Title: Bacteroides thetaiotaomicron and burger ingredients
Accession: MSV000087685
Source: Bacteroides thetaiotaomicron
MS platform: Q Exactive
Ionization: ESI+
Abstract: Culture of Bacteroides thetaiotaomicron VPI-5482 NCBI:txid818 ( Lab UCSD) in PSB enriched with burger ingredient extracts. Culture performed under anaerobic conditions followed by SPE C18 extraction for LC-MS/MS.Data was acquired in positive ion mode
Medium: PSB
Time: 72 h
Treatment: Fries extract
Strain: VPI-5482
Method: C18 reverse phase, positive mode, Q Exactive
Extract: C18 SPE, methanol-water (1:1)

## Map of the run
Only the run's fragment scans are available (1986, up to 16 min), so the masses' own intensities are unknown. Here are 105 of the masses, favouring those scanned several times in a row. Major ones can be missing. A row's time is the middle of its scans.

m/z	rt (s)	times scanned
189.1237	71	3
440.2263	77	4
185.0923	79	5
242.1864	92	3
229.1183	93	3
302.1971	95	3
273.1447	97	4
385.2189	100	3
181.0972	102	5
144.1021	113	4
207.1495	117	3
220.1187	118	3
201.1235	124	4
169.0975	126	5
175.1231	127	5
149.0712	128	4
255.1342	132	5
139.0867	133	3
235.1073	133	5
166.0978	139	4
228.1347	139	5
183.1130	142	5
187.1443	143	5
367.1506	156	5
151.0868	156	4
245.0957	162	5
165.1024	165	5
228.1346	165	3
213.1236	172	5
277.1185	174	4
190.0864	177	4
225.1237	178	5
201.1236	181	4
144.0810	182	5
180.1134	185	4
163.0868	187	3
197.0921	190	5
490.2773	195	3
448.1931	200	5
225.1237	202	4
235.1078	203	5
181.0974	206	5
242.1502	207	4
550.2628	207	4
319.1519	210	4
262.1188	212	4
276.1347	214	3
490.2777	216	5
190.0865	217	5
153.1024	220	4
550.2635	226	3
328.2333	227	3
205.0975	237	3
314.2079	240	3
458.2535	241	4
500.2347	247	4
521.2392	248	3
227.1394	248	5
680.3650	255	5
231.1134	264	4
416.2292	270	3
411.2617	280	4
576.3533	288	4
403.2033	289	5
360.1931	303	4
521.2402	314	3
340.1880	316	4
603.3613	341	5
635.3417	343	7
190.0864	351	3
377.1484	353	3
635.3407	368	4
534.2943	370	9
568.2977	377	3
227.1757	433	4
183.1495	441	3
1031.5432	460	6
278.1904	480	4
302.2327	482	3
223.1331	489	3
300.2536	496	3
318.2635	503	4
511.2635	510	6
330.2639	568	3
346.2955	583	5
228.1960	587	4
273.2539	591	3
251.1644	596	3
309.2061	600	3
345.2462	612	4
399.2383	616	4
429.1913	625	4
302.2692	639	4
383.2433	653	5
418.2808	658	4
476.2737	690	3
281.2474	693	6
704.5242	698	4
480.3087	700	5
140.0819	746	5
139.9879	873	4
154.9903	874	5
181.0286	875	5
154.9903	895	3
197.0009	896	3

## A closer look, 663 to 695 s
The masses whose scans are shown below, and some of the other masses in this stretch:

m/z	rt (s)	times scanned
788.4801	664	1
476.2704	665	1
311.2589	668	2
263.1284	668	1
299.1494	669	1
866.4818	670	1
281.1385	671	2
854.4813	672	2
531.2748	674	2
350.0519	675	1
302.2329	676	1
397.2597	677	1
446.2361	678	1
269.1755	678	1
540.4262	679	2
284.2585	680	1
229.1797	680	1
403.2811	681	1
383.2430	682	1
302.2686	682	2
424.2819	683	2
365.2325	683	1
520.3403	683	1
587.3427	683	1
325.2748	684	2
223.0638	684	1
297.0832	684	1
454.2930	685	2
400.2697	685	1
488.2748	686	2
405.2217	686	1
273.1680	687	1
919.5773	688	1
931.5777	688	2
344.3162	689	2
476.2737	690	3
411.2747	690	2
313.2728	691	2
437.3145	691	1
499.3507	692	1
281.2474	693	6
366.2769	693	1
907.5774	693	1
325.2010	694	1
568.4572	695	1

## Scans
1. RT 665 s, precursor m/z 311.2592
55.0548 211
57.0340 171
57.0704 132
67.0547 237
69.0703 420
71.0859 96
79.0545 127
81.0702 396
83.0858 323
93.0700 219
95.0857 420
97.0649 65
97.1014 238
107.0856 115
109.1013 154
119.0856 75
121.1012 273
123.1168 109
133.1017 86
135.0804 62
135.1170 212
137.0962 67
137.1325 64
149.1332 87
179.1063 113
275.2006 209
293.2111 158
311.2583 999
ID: Tentatively the lipid MG 16:1 (C19H36O4, [M+H-H2O]+). Estimated probability 0.52.
Peaks:
- 311.2583 = precursor
- 149.1332 = C11H17+
- 137.1325 = C10H17+
- 137.0962 = C9H13O+
- 135.1170 = C10H15+
- 135.0804 = C9H11O+
- 133.1017 = C10H13+
- 123.1168 = C9H15+
- 121.1012 = C9H13+
- 119.0856 = C9H11+
- 109.1013 = C8H13+
- 107.0856 = C8H11+
- 97.1014 = C7H13+
- 97.0649 = C6H9O+
- 95.0857 = C7H11+
- 93.0700 = C7H9+
- 83.0858 = C6H11+
- 81.0702 = C6H9+
- 79.0545 = C6H7+
- 71.0859 = C5H11+
- 69.0703 = C5H9+
- 67.0547 = C5H7+
- 57.0704 = C4H9+
- 57.0340 = C3H5O+
- 55.0548 = C4H7+

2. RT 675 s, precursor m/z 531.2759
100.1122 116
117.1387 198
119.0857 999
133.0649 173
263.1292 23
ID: Low-mass fragments fit 119.0857 C9H11+, 117.1387 C6H17N2+, 100.1122 C6H14N+. Formula candidates: C21H43N2O13+ 0.27.

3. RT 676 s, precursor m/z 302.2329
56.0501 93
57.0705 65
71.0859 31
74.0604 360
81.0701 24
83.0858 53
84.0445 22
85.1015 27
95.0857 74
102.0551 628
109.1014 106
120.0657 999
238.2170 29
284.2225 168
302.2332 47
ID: Ion C16H32NO4+, likely [M+H]+ of C16H31NO4; structure open. Estimated probability 0.99. Likely class: Carboxylic acids and derivatives.
Structure candidates for C16H31NO4 [M+H]+, most likely first:
- Thr-C12:0, CCCCCCCCCCCC(=O)NC(C(=O)O)C(C)O (0.21)
- not listed (0.79)
Peaks:
- 302.2332 = precursor
- 284.2225 = C16H30NO3+
- 120.0657 = C4H10NO3+
- 109.1014 = C8H13+
- 102.0551 = C4H8NO2+
- 95.0857 = C7H11+
- 83.0858 = C6H11+
- 74.0604 = C3H8NO+
- 57.0705 = C4H9+
- 56.0501 = C3H6N+

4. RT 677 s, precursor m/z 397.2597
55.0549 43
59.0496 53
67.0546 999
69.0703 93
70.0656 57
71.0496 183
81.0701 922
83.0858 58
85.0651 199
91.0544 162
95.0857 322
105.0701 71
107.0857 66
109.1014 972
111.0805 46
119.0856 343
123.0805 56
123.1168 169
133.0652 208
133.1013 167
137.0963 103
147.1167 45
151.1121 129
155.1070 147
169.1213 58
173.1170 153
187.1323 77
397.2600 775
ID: Ion formula probably C22H37O6+. Estimated probability 0.53.
Peaks:
- 397.2600 = precursor
- 187.1323 = C10H19O3+
- 173.1170 = C9H17O3+
- 155.1070 = C9H15O2+
- 151.1121 = C10H15O+
- 147.1167 = C11H15+
- 137.0963 = C9H13O+
- 133.1013 = C10H13+
- 133.0652 = C9H9O+
- 123.1168 = C9H15+
- 123.0805 = C8H11O+
- 119.0856 = C9H11+
- 111.0805 = C7H11O+
- 109.1014 = C8H13+
- 107.0857 = C8H11+
- 105.0701 = C8H9+
- 95.0857 = C7H11+
- 91.0544 = C7H7+
- 85.0651 = C5H9O+
- 83.0858 = C6H11+
- 81.0701 = C6H9+
- 71.0496 = C4H7O+
- 69.0703 = C5H9+
- 67.0546 = C5H7+
- 59.0496 = C3H7O+
- 55.0549 = C4H7+

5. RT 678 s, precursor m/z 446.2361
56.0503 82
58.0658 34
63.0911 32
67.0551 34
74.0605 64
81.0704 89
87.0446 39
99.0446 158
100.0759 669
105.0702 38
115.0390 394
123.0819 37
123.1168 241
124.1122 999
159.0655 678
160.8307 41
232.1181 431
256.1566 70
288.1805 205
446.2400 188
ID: The ion is C21H36NO9+. Estimated probability 0.91.
Peaks:
- 446.2400 = precursor
- 288.1805 = C14H26NO5+
- 232.1181 = C10H18NO5+
- 159.0655 = C7H11O4+
- 124.1122 = C8H14N+
- 123.1168 = C9H15+
- 115.0390 = C5H7O3+
- 100.0759 = C5H10NO+
- 99.0446 = C5H7O2+
- 81.0704 = C6H9+
- 74.0605 = C3H8NO+
- 56.0503 = C3H6N+

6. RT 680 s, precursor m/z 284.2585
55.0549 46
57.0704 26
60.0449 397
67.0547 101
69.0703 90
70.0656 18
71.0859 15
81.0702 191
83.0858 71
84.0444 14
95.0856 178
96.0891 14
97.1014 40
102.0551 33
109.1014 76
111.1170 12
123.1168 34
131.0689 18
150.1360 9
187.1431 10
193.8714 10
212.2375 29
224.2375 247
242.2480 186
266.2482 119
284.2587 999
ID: The ion is C17H34NO2+. Estimated probability 1.00.
Peaks:
- 284.2587 = precursor
- 266.2482 = C17H32NO+
- 242.2480 = C15H32NO+
- 224.2375 = C15H30N+
- 212.2375 = C14H30N+
- 123.1168 = C9H15+
- 109.1014 = C8H13+
- 102.0551 = C4H8NO2+
- 97.1014 = C7H13+
- 95.0856 = C7H11+
- 83.0858 = C6H11+
- 81.0702 = C6H9+
- 70.0656 = C4H8N+
- 69.0703 = C5H9+
- 67.0547 = C5H7+
- 60.0449 = C2H6NO+
- 57.0704 = C4H9+
- 55.0549 = C4H7+

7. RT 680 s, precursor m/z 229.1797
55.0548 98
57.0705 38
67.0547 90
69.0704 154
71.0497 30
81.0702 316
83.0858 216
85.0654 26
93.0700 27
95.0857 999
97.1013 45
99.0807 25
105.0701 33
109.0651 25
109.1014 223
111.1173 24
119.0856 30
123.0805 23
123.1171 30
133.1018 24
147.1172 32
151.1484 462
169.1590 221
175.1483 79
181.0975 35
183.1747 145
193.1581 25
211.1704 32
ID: Level 3: related to FA 12:1;O, with +CH2 (+14.0157 Da). Ion C13H25O3+, neutral C13H24O3. Likely change: one more CH2 (methylated form or homolog). Treat the relationship as a lead only.
Peaks:
- 211.1704 = C13H23O2+
- 193.1581 = C13H21O+
- 175.1483 = C13H19+
- 169.1590 = C11H21O+
- 151.1484 = C11H19+
- 147.1172 = C11H15+
- 133.1018 = C10H13+
- 123.1171 = C9H15+
- 123.0805 = C8H11O+
- 119.0856 = C9H11+
- 111.1173 = C8H15+
- 109.1014 = C8H13+
- 109.0651 = C7H9O+
- 105.0701 = C8H9+
- 99.0807 = C6H11O+
- 97.1013 = C7H13+
- 95.0857 = C7H11+
- 93.0700 = C7H9+
- 85.0654 = C5H9O+
- 83.0858 = C6H11+
- 81.0702 = C6H9+
- 71.0497 = C4H7O+
- 69.0704 = C5H9+
- 67.0547 = C5H7+
- 57.0705 = C4H9+
- 55.0548 = C4H7+

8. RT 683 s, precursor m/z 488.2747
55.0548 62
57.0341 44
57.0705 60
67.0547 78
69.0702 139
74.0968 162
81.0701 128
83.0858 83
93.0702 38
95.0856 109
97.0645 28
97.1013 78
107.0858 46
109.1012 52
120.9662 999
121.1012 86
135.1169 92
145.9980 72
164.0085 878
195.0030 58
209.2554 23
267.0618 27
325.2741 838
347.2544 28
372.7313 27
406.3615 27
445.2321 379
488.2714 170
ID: The ion is C22H44NNaO7P+. Estimated probability 0.98. Likely class: Glycerophospholipids.
Peaks:
- 488.2714 = precursor
- 445.2321 = C20H39NaO7P+
- 325.2741 = C20H37O3+
- 195.0030 = C3H9NaO6P+
- 164.0085 = C2H8NNaO4P+
- 145.9980 = C2H6NNaO3P+
- 135.1169 = C10H15+
- 121.1012 = C9H13+
- 109.1012 = C8H13+
- 107.0858 = C8H11+
- 97.1013 = C7H13+
- 95.0856 = C7H11+
- 83.0858 = C6H11+
- 81.0701 = C6H9+
- 74.0968 = C4H12N+
- 69.0702 = C5H9+
- 67.0547 = C5H7+
- 57.0705 = C4H9+
- 57.0341 = C3H5O+
- 55.0548 = C4H7+

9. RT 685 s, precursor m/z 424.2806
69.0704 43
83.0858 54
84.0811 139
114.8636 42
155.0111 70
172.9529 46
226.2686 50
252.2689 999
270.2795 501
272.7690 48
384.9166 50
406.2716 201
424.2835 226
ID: Ion C20H43NO6P+, likely [M+H]+ of C20H42NO6P; structure open. Estimated probability 0.89. Likely class: Glycerophospholipids.
Peaks:
- 424.2835 = precursor
- 406.2716 = C20H41NO5P+
- 270.2795 = C17H36NO+
- 252.2689 = C17H34N+
- 155.0111 = C3H8O5P+
- 84.0811 = C5H10N+
- 83.0858 = C6H11+
- 69.0704 = C5H9+

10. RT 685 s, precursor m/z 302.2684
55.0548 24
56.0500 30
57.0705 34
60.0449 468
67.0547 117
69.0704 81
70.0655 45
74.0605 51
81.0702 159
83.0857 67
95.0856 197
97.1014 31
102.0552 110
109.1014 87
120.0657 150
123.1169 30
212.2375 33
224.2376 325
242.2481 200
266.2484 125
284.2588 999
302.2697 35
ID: Tentatively the lipid Cer 17:0;O2 (C17H35NO3, [M+H]+). Estimated probability 0.67.
Peaks:
- 302.2697 = precursor
- 284.2588 = C17H34NO2+
- 266.2484 = C17H32NO+
- 242.2481 = C15H32NO+
- 224.2376 = C15H30N+
- 120.0657 = C4H10NO3+
- 109.1014 = C8H13+
- 102.0552 = C4H8NO2+
- 95.0856 = C7H11+
- 83.0857 = C6H11+
- 81.0702 = C6H9+
- 74.0605 = C3H8NO+
- 70.0655 = C4H8N+
- 69.0704 = C5H9+
- 67.0547 = C5H7+
- 60.0449 = C2H6NO+

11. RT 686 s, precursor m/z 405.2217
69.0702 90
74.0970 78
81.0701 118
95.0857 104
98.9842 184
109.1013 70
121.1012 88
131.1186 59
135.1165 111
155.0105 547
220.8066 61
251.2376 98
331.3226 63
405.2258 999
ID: Low-mass fragments fit 135.1165 C10H15+, 131.1186 C6H15N2O+, 121.1012 C9H13+, 109.1013 C8H13+, 95.0857 C7H11+, 81.0701 C6H9+, 74.0970 C4H12N+, 69.0702 C5H9+.

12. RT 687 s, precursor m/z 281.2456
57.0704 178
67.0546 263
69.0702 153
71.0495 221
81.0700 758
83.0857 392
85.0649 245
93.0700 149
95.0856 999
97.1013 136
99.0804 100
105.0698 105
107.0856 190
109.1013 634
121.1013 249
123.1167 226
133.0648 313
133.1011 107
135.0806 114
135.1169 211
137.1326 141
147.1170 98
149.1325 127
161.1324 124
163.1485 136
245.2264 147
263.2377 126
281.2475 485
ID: Low-mass fragments fit 149.1325 C11H17+, 135.1169 C10H15+, 123.1167 C9H15+, 99.0804 C6H11O+, 81.0700 C6H9+, 71.0495 C4H7O+, 69.0702 C5H9+, 67.0546 C5H7+, 57.0704 C4H9+. Formula candidates: C16H34NaO2+ 0.12.

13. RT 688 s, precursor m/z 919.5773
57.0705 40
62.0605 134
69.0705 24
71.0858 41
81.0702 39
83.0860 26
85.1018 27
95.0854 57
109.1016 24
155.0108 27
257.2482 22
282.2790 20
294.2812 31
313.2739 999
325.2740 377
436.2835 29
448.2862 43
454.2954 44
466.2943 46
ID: Low-mass fragments fit 95.0854 C7H11+, 62.0605 C2H8NO+.

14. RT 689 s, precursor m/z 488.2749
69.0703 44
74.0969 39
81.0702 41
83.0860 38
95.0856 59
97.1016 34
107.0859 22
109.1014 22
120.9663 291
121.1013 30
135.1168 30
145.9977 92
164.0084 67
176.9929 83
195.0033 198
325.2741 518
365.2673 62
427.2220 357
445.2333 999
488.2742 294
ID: Ion C22H44NNaO7P+, likely [M+Na]+ of C22H44NO7P; structure open. Estimated probability 0.98. Likely class: Glycerophospholipids.
Peaks:
- 488.2742 = precursor
- 445.2333 = C20H39NaO7P+
- 427.2220 = C20H37NaO6P+
- 365.2673 = C20H38NaO4+
- 325.2741 = C20H37O3+
- 195.0033 = C3H9NaO6P+
- 176.9929 = C3H7NaO5P+
- 164.0084 = C2H8NNaO4P+
- 145.9977 = C2H6NNaO3P+
- 95.0856 = C7H11+
- 81.0702 = C6H9+
- 69.0703 = C5H9+

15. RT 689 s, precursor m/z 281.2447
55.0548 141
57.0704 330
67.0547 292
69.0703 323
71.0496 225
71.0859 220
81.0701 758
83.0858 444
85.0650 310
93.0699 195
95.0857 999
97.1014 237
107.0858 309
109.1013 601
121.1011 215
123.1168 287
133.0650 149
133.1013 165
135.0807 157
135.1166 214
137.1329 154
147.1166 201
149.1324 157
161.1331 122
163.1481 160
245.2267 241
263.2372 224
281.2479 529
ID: Low-mass fragments fit 81.0701 C6H9+, 71.0859 C5H11+, 71.0496 C4H7O+, 69.0703 C5H9+, 67.0547 C5H7+, 57.0704 C4H9+, 55.0548 C4H7+.

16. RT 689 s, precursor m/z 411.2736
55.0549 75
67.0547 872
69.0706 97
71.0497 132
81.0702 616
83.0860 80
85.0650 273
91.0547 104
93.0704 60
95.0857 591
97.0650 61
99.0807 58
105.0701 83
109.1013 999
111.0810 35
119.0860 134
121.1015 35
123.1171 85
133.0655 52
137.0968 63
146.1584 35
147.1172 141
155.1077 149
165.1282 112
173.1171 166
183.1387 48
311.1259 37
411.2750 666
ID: Formula candidates: C23H39O6+ 0.79. If C23H39O6+: assigned ions: 183.1387 C11H19O2+, 173.1171 C9H17O3+, 165.1282 C11H17O+, 155.1077 C9H15O2+, 147.1172 C11H15+, 137.0968 C9H13O+, 133.0655 C9H9O+, 123.1171 C9H15+, 119.0860 C9H11+, 109.1013 C8H13+, 105.0701 C8H9+, 99.0807 C6H11O+, 97.0650 C6H9O+, 95.0857 C7H11+, 93.0704 C7H9+, 91.0547 C7H7+, 85.0650 C5H9O+, 83.0860 C6H11+, 81.0702 C6H9+, 71.0497 C4H7O+, 69.0706 C5H9+, 67.0547 C5H7+, 55.0549 C4H7+.

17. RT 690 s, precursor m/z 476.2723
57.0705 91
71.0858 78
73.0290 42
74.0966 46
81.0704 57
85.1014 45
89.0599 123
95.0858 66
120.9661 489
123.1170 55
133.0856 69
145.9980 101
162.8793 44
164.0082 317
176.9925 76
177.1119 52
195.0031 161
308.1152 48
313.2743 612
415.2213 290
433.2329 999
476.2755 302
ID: Tentatively the lipid LPE 16:0 (C21H44NO7P, [M+Na]+). Estimated probability 0.58.
Peaks:
- 476.2755 = precursor
- 433.2329 = C19H39NaO7P+
- 415.2213 = C19H37NaO6P+
- 313.2743 = C19H37O3+
- 195.0031 = C3H9NaO6P+
- 177.1119 = C8H17O4+
- 176.9925 = C3H7NaO5P+
- 164.0082 = C2H8NNaO4P+
- 145.9980 = C2H6NNaO3P+
- 133.0856 = C6H13O3+
- 123.1170 = C9H15+
- 95.0858 = C7H11+
- 89.0599 = C4H9O2+
- 85.1014 = C6H13+
- 81.0704 = C6H9+
- 74.0966 = C4H12N+
- 73.0290 = C3H5O2+
- 71.0858 = C5H11+
- 57.0705 = C4H9+

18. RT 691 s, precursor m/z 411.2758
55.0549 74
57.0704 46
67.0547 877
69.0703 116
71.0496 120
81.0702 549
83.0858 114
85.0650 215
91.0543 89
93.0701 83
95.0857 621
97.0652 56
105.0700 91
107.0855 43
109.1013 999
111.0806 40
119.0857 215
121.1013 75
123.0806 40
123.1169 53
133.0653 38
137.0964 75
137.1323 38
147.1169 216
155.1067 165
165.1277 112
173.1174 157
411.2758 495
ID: Formula candidates: C23H39O6+ 0.61. If C23H39O6+: peaks explained: 173.1174 C9H17O3+, 165.1277 C11H17O+, 155.1067 C9H15O2+, 147.1169 C11H15+, 137.0964 C9H13O+, 123.1169 C9H15+, 123.0806 C8H11O+, 121.1013 C9H13+, 119.0857 C9H11+, 109.1013 C8H13+, 107.0855 C8H11+, 105.0700 C8H9+, 97.0652 C6H9O+, 95.0857 C7H11+, 93.0701 C7H9+, 91.0543 C7H7+, 85.0650 C5H9O+, 83.0858 C6H11+, 81.0702 C6H9+, 71.0496 C4H7O+, 69.0703 C5H9+, 67.0547 C5H7+, 57.0704 C4H9+, 55.0549 C4H7+.

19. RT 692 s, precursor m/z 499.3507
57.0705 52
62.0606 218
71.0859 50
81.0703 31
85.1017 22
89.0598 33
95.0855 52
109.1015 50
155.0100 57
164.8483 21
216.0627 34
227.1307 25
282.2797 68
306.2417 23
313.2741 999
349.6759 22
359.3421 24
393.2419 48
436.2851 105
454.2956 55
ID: Low-mass fragments fit 95.0855 C7H11+, 71.0859 C5H11+, 62.0606 C2H8NO+, 57.0705 C4H9+.

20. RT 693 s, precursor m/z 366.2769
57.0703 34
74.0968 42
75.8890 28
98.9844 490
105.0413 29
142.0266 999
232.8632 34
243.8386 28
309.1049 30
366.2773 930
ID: Ion C18H41NO4P+, likely [M+H]+ of C18H40NO4P; structure open. Estimated probability 0.98. Likely class: Organic phosphoric acids and derivatives.
Structure candidates for C18H40NO4P [M+H]+, most likely first:
- 2-aminoethyl hexadecyl hydrogen phosphate, CCCCCCCCCCCCCCCCOP(=O)(O)OCCN (0.21)
- not listed (0.79)
Peaks:
- 366.2773 = precursor
- 142.0266 = C2H9NO4P+
- 98.9844 = H4O4P+
- 74.0968 = C4H12N+

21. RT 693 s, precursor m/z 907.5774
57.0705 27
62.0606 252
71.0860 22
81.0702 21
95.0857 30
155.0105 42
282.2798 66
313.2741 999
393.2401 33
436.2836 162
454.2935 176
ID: The ion is C42H89N2O14P2+. Estimated probability 0.99. Likely class: Glycerophospholipids.
Peaks:
- 454.2935 = C21H45NO7P+
- 313.2741 = C19H37O3+
- 282.2798 = C18H36NO+
- 155.0105 = C3H8O5P+
- 62.0606 = C2H8NO+

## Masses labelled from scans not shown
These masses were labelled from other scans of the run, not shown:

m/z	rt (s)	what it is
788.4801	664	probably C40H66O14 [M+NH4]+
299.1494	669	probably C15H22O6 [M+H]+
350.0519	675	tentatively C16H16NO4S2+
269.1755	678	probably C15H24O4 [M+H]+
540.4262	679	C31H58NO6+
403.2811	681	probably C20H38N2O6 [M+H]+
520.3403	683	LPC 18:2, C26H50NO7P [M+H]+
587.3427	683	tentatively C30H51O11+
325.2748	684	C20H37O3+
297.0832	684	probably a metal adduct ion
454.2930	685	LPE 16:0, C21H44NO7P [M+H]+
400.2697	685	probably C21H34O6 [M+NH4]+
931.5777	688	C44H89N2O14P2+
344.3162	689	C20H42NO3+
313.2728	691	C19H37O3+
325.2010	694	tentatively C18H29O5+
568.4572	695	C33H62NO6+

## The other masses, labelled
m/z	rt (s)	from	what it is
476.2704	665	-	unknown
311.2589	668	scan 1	tentatively MG 16:1, C19H36O4 [M+H-H2O]+
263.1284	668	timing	probably [M+H-2H2O]+ of the molecule that gives 299.1494 (C15H22O6)
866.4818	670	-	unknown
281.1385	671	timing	probably [M+H-H2O]+ of the molecule that gives 299.1494 (C15H22O6)
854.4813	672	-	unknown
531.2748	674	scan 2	unknown
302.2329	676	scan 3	probably C16H31NO4 [M+H]+
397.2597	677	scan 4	tentatively C22H37O6+
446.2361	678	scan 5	C21H36NO9+
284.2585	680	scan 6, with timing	probably [M+H-H2O]+ of the molecule that gives 302.2686 (tentatively Cer 17:0;O2)
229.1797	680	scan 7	C13H25O3+
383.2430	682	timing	probably [M+H]+ of the molecule that gives 400.2697 (C21H34O6)
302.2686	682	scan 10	tentatively Cer 17:0;O2, C17H35NO3 [M+H]+
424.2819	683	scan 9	probably C20H42NO6P [M+H]+
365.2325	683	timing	probably [M+H-H2O]+ of the molecule that gives 400.2697 (C21H34O6)
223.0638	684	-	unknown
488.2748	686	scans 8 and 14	probably C22H44NO7P [M+Na]+
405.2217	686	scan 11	unknown
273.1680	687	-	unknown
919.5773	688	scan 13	unknown
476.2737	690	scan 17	tentatively LPE 16:0, C21H44NO7P [M+Na]+
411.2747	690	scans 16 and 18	unknown
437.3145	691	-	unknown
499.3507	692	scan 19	unknown
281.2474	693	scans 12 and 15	unknown
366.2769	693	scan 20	probably C18H40NO4P [M+H]+
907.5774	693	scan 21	C42H89N2O14P2+

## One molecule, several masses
- At 669 s, 3 masses probably come from one molecule, C15H22O6: 299.1494 [M+H]+, 281.1385 [M+H-H2O]+ and 263.1284 [M+H-2H2O]+.
- At 682 s, 2 masses probably come from one molecule, tentatively Cer 17:0;O2 (C17H35NO3): 302.2686 [M+H]+ and 284.2585 [M+H-H2O]+.
- At 685 s, 3 masses probably come from one molecule, C21H34O6: 400.2697 [M+NH4]+, 383.2430 [M+H]+ and 365.2325 [M+H-H2O]+.